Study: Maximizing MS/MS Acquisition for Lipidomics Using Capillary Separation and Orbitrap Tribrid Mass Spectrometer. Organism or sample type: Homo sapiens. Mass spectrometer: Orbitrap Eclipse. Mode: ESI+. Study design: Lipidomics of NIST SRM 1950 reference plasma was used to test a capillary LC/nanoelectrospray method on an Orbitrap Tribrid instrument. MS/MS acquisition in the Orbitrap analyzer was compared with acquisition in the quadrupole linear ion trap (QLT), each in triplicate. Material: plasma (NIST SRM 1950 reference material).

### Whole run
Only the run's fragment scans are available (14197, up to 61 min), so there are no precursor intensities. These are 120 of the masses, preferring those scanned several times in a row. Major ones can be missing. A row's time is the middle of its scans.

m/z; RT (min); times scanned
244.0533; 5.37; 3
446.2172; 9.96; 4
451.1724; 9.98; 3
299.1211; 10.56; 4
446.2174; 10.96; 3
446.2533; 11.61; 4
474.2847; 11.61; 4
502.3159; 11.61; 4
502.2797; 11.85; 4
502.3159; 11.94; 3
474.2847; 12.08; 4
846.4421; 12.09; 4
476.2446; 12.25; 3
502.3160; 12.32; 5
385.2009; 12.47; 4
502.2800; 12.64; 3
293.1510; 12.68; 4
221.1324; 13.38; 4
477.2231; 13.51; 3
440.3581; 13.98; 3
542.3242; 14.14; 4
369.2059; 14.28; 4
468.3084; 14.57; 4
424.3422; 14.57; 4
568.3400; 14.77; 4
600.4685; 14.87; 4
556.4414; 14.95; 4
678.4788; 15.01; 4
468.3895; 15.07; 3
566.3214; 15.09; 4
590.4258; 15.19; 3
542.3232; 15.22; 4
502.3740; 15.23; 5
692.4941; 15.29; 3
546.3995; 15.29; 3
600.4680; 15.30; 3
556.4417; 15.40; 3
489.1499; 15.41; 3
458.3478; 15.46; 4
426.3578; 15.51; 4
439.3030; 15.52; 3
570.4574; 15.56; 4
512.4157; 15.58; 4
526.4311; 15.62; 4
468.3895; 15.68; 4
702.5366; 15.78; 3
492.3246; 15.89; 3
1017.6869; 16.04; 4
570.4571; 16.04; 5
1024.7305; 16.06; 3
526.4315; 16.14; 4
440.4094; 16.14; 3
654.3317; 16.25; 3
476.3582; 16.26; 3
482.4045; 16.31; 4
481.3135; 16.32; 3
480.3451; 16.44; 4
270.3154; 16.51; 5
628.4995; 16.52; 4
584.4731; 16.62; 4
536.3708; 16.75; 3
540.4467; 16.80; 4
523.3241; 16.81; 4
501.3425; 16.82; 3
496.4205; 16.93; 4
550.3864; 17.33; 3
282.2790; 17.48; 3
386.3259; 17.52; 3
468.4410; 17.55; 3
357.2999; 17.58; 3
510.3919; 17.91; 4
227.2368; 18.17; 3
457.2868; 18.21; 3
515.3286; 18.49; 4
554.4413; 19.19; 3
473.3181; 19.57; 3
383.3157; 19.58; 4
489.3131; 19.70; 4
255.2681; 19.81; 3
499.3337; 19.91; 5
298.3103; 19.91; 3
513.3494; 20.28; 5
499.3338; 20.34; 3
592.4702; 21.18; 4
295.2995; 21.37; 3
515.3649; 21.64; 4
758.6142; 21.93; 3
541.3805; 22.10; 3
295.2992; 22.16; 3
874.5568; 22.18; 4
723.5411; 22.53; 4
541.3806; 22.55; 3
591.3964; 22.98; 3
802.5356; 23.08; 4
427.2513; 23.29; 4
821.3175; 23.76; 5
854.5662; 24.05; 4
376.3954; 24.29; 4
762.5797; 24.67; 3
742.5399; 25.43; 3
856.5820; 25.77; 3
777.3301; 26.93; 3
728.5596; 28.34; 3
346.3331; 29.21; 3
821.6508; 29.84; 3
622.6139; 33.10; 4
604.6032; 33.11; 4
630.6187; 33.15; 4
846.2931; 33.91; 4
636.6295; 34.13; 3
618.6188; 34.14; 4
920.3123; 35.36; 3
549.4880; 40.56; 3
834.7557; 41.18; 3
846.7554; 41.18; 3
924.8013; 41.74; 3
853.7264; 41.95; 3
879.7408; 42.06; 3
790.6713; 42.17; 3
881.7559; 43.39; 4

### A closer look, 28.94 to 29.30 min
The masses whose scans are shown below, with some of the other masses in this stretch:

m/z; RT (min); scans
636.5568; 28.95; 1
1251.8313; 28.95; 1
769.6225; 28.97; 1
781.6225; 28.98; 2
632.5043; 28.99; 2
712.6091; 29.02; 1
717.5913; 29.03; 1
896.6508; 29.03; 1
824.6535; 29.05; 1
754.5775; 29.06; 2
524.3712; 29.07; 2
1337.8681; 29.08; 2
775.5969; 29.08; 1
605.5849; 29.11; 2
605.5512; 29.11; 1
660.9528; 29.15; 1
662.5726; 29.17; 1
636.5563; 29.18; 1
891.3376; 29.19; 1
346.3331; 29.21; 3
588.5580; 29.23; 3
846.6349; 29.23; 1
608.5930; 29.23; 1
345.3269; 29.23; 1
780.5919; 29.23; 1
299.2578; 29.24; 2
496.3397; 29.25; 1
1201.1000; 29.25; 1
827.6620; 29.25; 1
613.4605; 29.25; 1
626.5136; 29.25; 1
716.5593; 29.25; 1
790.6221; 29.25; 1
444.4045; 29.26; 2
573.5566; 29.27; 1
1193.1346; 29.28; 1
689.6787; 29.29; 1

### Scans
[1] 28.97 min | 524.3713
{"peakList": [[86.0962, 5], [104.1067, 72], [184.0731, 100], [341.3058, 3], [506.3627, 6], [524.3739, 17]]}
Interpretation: LPC 18:0, C26H54NO7P, [M+H]+; lysophosphatidylcholine by its class-specific fragments. Branching and the place of the chain on the backbone are not determined.
Annotated peaks:
- 86.0962 = C5H12N+
- 104.1067 = C5H14NO+
- 184.0731 = C5H15NO4P+
- 524.3739 = C26H55NO7P+ precursor

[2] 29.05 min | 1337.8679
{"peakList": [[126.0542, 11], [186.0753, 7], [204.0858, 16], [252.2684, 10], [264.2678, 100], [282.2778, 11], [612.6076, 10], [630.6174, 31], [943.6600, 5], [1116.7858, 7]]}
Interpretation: C68H125N2O23+; most likely C68H124N2O23 as [M+H]+. No structure assigned. Estimated probability 0.95. Class: Sphingolipids.
Chance of each structure for C68H124N2O23 [M+H]+:
- Gb4Cer d18:1/24:1, CCCCCCCCC=CCCCCCCCCCCCCCC(=O)NC(COC1OC(CO)C(OC2OC(CO)C(OC3OC(CO)C(O)C(OC4OC(CO)C(O)C(O)C4NC(C)=O)C3O)C(O)C2O)C(O)C1O)C(O)C=CCCCCCCCCCCCCC, p=11%
- GA1 d18:1/24:1, CCCCCCCCC=CCCCCCCCCCCCCCC(=O)NC(COC1OC(CO)C(OC2OC(CO)C(OC3OC(CO)C(O)C(OC4OC(CO)C(O)C(O)C4O)C3NC(C)=O)C(O)C2O)C(O)C1O)C(O)C=CCCCCCCCCCCCCC, p=3%
- not listed, p=86%
Annotated peaks:
- 126.0542 = C6H8NO2+
- 186.0753 = C8H12NO4+
- 204.0858 = C8H14NO5+
- 252.2684 = C17H34N+
- 264.2678 = C18H34N+
- 282.2778 = C18H36NO+

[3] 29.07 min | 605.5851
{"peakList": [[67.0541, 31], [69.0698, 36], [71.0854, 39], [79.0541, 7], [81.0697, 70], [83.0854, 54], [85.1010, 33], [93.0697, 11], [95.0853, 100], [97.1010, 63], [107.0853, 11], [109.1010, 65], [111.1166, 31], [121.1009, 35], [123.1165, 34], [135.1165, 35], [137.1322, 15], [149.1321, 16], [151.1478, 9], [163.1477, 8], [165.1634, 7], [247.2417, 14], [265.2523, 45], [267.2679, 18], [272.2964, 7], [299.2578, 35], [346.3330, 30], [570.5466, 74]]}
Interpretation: Neutral losses: H2O + NH3 to 570.5466. By mass alone: 165.1634 C12H21+, 163.1477 C12H19+, 151.1478 C11H19+, 149.1321 C11H17+, 137.1322 C10H17+, 135.1165 C10H15+, 123.1165 C9H15+, 121.1009 C9H13+, 111.1166 C8H15+, 109.1010 C8H13+, 107.0853 C8H11+, 97.1010 C7H13+, 95.0853 C7H11+, 93.0697 C7H9+, 85.1010 C6H13+, 83.0854 C6H11+, 81.0697 C6H9+, 79.0541 C6H7+, 71.0854 C5H11+, 69.0698 C5H9+, 67.0541 C5H7+.

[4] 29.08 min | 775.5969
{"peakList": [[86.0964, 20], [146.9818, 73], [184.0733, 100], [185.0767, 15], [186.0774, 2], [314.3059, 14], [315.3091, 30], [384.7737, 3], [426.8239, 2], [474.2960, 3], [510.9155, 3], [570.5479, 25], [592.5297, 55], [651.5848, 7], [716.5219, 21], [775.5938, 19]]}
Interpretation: A weak lead: PC 34:2, C42H80NO8P, [M+NH4]+. Estimated probability 0.61.
Annotated peaks:
- 86.0964 = C5H12N+
- 184.0733 = C5H15NO4P+
- 592.5297 = C37H70NO4+
- 716.5219 = C39H75NO8P+ loss of C3H9N
- 775.5938 = C42H84N2O8P+ precursor

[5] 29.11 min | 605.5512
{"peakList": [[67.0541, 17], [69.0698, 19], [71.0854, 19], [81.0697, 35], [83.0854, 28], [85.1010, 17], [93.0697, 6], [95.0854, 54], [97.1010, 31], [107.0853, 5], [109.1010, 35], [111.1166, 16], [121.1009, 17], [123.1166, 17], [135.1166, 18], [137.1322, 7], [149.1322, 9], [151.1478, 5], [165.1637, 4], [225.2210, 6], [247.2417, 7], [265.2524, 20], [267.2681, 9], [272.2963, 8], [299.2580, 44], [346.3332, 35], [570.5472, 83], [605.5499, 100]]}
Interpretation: By mass alone: 165.1637 C12H21+, 151.1478 C11H19+, 149.1322 C11H17+, 137.1322 C10H17+, 135.1166 C10H15+, 123.1166 C9H15+, 121.1009 C9H13+, 111.1166 C8H15+, 109.1010 C8H13+, 107.0853 C8H11+, 97.1010 C7H13+, 95.0854 C7H11+, 93.0697 C7H9+, 85.1010 C6H13+, 83.0854 C6H11+, 81.0697 C6H9+, 71.0854 C5H11+, 69.0698 C5H9+, 67.0541 C5H7+.

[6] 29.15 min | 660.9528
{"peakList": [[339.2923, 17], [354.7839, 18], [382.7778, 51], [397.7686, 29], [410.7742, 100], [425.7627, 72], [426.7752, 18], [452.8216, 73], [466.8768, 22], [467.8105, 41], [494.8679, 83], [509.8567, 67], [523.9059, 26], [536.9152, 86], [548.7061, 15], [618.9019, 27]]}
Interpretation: Reads as inorganic or metal-containing ion. Estimated probability 0.80.

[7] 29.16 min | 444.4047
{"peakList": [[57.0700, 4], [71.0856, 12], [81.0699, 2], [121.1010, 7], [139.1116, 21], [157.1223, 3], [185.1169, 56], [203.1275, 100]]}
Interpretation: Composition C26H54NO4+; not identified further. Estimated probability 1.00. Class: Fatty Acyls.
Annotated peaks:
- 57.0700 = C4H9+
- 71.0856 = C5H11+
- 121.1010 = C9H13+
- 139.1116 = C9H15O+
- 185.1169 = C10H17O3+
- 203.1275 = C10H19O4+

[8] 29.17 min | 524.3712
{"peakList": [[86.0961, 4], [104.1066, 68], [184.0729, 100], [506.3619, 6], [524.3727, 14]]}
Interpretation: LPC 18:0, C26H54NO7P, [M+H]+; lysophosphatidylcholine by its class-specific fragments.
Annotated peaks:
- 104.1066 = C5H14NO+
- 184.0729 = C5H15NO4P+
- 524.3727 = C26H55NO7P+ precursor

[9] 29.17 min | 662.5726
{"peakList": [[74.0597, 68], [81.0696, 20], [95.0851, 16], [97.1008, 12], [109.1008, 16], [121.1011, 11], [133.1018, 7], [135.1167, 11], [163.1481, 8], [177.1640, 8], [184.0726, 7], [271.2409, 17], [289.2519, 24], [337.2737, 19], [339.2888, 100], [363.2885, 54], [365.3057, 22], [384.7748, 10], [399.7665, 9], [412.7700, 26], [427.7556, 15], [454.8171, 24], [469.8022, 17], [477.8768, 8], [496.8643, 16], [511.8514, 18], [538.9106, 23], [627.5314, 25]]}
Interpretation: Composition C41H76NO5+; not identified further. Estimated probability 0.99. Class: Glycerolipids.
Annotated peaks:
- 81.0696 = C6H9+
- 95.0851 = C7H11+
- 97.1008 = C7H13+
- 109.1008 = C8H13+
- 121.1011 = C9H13+
- 133.1018 = C10H13+
- 135.1167 = C10H15+
- 163.1481 = C12H19+
- 177.1640 = C13H21+
- 271.2409 = C20H31+
- 289.2519 = C20H33O+
- 337.2737 = C21H37O3+
- 339.2888 = C21H39O3+
- 363.2885 = C23H39O3+
- 627.5314 = C41H71O4+ loss of H2O + NH3

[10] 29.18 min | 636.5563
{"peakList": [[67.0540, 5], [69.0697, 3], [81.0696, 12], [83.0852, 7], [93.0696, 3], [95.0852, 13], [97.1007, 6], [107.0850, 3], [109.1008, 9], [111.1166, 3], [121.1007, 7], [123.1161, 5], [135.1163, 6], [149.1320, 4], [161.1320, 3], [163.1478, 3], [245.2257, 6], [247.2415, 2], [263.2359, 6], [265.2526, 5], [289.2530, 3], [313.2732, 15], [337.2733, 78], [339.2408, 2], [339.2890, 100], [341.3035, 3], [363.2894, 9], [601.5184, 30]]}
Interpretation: diacylglycerol; DG 18:1_18:2; C39H70O5; [M+NH4]+. Double-bond positions are not determined.
Annotated peaks:
- 67.0540 = C5H7+
- 81.0696 = C6H9+
- 83.0852 = C6H11+
- 95.0852 = C7H11+
- 97.1007 = C7H13+
- 109.1008 = C8H13+
- 121.1007 = C9H13+
- 123.1161 = C9H15+
- 135.1163 = C10H15+
- 245.2257 = C18H29+
- 263.2359 = C18H31O+
- 265.2526 = C18H33O+
- 313.2732 = C19H37O3+
- 337.2733 = C21H37O3+
- 339.2890 = C21H39O3+
- 363.2894 = C23H39O3+
- 601.5184 = C39H69O4+ loss of H2O + NH3

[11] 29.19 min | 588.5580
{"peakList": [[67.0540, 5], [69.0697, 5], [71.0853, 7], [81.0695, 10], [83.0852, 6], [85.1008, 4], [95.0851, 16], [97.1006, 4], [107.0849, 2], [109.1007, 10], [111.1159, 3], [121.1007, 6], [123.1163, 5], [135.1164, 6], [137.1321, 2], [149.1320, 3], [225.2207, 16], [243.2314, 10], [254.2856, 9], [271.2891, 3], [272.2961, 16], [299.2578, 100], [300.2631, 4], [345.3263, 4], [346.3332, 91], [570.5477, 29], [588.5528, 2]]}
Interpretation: By mass alone: 135.1164 C10H15+, 121.1007 C9H13+, 109.1007 C8H13+, 95.0851 C7H11+, 83.0852 C6H11+, 81.0695 C6H9+, 71.0853 C5H11+.

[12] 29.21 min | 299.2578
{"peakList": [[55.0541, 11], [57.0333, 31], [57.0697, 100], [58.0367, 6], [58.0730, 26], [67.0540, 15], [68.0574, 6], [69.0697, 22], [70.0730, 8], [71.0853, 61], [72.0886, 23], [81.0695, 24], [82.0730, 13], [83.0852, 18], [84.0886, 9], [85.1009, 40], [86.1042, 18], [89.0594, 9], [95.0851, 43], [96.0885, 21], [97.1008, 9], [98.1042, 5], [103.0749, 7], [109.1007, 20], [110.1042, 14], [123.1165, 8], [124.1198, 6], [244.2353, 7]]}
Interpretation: Probably MG 15:0, C18H36O4, as [M+H-H2O]+. Estimated probability 0.78.
Annotated peaks:
- 55.0541 = C4H7+
- 57.0333 = C3H5O+
- 57.0697 = C4H9+
- 67.0540 = C5H7+
- 69.0697 = C5H9+
- 71.0853 = C5H11+
- 81.0695 = C6H9+
- 83.0852 = C6H11+
- 85.1009 = C6H13+
- 95.0851 = C7H11+
- 97.1008 = C7H13+
- 103.0749 = C5H11O2+
- 109.1007 = C8H13+
- 123.1165 = C9H15+

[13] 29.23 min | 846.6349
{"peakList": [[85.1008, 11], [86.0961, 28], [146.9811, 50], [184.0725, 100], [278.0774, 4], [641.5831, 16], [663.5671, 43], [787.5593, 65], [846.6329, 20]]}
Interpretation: Neutral losses: C3H9N to 787.5593. By mass alone: 86.0961 C5H12N+, 85.1008 C6H13+.

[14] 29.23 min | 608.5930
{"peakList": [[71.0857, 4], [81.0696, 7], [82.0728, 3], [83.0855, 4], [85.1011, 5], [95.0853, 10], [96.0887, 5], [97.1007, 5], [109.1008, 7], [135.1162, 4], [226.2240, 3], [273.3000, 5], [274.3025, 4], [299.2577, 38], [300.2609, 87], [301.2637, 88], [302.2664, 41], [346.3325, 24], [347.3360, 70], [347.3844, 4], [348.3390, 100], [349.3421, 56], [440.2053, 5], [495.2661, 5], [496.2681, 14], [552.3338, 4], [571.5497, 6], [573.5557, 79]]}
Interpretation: Neutral losses: H2O + NH3 to 573.5557. By mass alone: 109.1008 C8H13+, 95.0853 C7H11+, 81.0696 C6H9+.

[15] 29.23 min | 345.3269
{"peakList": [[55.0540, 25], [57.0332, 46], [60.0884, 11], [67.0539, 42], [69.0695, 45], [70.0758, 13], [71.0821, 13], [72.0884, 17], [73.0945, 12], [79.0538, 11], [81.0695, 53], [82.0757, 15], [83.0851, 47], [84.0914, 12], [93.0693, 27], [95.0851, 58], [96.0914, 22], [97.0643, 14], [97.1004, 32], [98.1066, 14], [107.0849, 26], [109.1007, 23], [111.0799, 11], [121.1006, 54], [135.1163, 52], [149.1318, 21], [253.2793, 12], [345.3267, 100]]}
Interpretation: By mass alone: 149.1318 C11H17+, 135.1163 C10H15+, 121.1006 C9H13+, 111.0799 C7H11O+, 109.1007 C8H13+, 107.0849 C8H11+, 97.1004 C7H13+, 97.0643 C6H9O+, 95.0851 C7H11+, 93.0693 C7H9+, 83.0851 C6H11+, 81.0695 C6H9+, 79.0538 C6H7+, 69.0695 C5H9+, 67.0539 C5H7+, 57.0332 C3H5O+, 55.0540 C4H7+. Candidate ion formulas, none certain: C23H41N2+ 0.38.

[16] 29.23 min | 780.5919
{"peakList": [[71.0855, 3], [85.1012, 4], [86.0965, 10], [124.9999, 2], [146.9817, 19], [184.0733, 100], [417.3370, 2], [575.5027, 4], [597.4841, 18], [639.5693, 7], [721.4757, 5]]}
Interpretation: Composition C45H83NO7P+; not identified further. Estimated probability 0.99. Class: Glycerophospholipids.
Annotated peaks:
- 86.0965 = C5H12N+
- 184.0733 = C5H15NO4P+
- 575.5027 = C37H67O4+
- 639.5693 = C43H75O3+

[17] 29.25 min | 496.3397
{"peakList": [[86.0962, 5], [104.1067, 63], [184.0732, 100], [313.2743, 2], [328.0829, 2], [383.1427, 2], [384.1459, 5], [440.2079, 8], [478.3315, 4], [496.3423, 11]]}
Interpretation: Fragments are those of a lysophosphatidylcholine. Mass fits LPC 16:0, C24H50NO7P, as [M+H]+. Branching and the place of the chain on the backbone are not determined.
Annotated peaks:
- 86.0962 = C5H12N+
- 104.1067 = C5H14NO+
- 184.0732 = C5H15NO4P+
- 496.3423 = C24H51NO7P+ precursor

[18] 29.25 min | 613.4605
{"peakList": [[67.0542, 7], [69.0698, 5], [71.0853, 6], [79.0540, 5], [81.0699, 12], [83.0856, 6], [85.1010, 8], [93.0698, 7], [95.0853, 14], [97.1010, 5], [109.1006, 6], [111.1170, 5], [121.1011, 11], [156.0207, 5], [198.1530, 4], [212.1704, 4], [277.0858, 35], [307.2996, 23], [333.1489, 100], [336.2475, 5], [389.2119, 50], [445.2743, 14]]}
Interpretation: By mass alone: 121.1011 C9H13+, 109.1006 C8H13+, 95.0853 C7H11+, 93.0698 C7H9+, 85.1010 C6H13+, 83.0856 C6H11+, 81.0699 C6H9+, 71.0853 C5H11+, 69.0698 C5H9+, 67.0542 C5H7+.

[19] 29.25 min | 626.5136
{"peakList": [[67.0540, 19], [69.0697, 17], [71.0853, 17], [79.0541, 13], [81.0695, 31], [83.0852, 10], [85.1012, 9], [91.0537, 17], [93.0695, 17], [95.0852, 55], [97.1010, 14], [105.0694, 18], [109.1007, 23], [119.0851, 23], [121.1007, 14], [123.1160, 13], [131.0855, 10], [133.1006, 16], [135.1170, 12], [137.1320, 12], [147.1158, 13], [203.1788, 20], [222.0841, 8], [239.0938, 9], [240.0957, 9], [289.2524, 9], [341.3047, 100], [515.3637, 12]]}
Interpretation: Candidate ion formulas, none certain: C40H68NO4+ 0.80. The first would be C40H64O4 as [M+NH4]+. Assuming C40H68NO4+: assigned product ions: 341.3047 C21H41O3+, 289.2524 C20H33O+, 203.1788 C15H23+, 147.1158 C11H15+, 137.1320 C10H17+, 135.1170 C10H15+, 133.1006 C10H13+, 131.0855 C10H11+, 123.1160 C9H15+, 121.1007 C9H13+, 119.0851 C9H11+, 109.1007 C8H13+, 105.0694 C8H9+, 97.1010 C7H13+, 95.0852 C7H11+, 93.0695 C7H9+, 91.0537 C7H7+, 85.1012 C6H13+, 83.0852 C6H11+, 81.0695 C6H9+, 79.0541 C6H7+, 71.0853 C5H11+, 69.0697 C5H9+, 67.0540 C5H7+.

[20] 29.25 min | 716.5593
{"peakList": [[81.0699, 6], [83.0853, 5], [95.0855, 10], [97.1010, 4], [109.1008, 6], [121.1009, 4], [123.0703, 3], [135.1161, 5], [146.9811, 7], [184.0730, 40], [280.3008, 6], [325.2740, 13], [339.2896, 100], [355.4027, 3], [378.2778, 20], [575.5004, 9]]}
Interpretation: C40H79NO7P+; most likely C40H78NO7P as [M+H]+. No structure assigned. Estimated probability 0.93. Class: Glycerophospholipids.
Annotated peaks:
- 81.0699 = C6H9+
- 83.0853 = C6H11+
- 95.0855 = C7H11+
- 97.1010 = C7H13+
- 109.1008 = C8H13+
- 121.1009 = C9H13+
- 135.1161 = C10H15+
- 184.0730 = C5H15NO4P+
- 325.2740 = C20H37O3+
- 339.2896 = C21H39O3+
- 378.2778 = C26H36NO+
- 575.5004 = C37H67O4+

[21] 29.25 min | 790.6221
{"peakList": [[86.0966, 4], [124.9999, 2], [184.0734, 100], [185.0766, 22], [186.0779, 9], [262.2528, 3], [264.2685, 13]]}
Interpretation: Best ion formula, uncertain: C44H87NO8P+. The selected precursor is its M+2 isotope peak. Estimated probability 0.53.

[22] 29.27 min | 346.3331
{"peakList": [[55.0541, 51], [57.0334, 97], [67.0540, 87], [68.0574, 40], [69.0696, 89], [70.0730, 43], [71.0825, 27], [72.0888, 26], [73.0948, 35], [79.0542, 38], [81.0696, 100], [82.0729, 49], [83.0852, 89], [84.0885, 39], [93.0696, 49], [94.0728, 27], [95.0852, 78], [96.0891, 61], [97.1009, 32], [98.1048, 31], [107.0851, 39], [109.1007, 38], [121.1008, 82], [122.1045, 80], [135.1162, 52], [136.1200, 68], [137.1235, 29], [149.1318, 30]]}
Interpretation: By mass alone: 135.1162 C10H15+, 121.1008 C9H13+, 109.1007 C8H13+, 107.0851 C8H11+, 97.1009 C7H13+, 95.0852 C7H11+, 93.0696 C7H9+, 83.0852 C6H11+, 81.0696 C6H9+, 79.0542 C6H7+, 69.0696 C5H9+, 67.0540 C5H7+, 57.0334 C3H5O+, 55.0541 C4H7+.

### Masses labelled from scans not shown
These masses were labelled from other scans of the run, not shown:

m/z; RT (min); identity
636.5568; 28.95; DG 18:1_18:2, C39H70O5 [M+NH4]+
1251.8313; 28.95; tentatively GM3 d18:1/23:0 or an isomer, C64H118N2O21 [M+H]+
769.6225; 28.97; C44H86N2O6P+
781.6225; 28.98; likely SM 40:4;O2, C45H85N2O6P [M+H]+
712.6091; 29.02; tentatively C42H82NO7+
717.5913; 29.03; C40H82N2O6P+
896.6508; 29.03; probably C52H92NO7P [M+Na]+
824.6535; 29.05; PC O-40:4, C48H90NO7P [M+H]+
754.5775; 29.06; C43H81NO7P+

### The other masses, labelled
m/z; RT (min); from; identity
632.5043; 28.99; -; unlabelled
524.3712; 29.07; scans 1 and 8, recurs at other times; LPC 18:0, C26H54NO7P [M+H]+ (perhaps background, or a peak's tail)
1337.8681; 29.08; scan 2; probably C68H124N2O23 [M+H]+
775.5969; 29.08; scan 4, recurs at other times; tentatively PC 34:2, C42H80NO8P [M+NH4]+ (perhaps background, or a peak's tail)
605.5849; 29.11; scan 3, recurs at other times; unlabelled (perhaps background, or a peak's tail)
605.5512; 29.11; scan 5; unlabelled
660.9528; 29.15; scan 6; probably an inorganic or metal-containing ion
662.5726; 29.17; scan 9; C41H76NO5+
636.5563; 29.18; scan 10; DG 18:1_18:2, C39H70O5 [M+NH4]+
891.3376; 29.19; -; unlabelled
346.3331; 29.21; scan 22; unlabelled
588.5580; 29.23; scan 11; unlabelled
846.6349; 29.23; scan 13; unlabelled
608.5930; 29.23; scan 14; unlabelled
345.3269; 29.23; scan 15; unlabelled
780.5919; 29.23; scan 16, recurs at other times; C45H83NO7P+ (perhaps background, or a peak's tail)
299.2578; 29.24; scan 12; likely MG 15:0, C18H36O4 [M+H-H2O]+
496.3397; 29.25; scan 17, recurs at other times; LPC 16:0, C24H50NO7P [M+H]+ (perhaps background, or a peak's tail)
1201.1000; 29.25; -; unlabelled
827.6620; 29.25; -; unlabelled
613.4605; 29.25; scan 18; unlabelled
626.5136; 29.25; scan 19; unlabelled
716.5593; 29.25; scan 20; probably C40H78NO7P [M+H]+
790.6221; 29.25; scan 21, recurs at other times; perhaps an isotope peak of C44H87NO8P+ (perhaps background, or a peak's tail)
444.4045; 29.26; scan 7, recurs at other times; C26H54NO4+ (perhaps background, or a peak's tail)
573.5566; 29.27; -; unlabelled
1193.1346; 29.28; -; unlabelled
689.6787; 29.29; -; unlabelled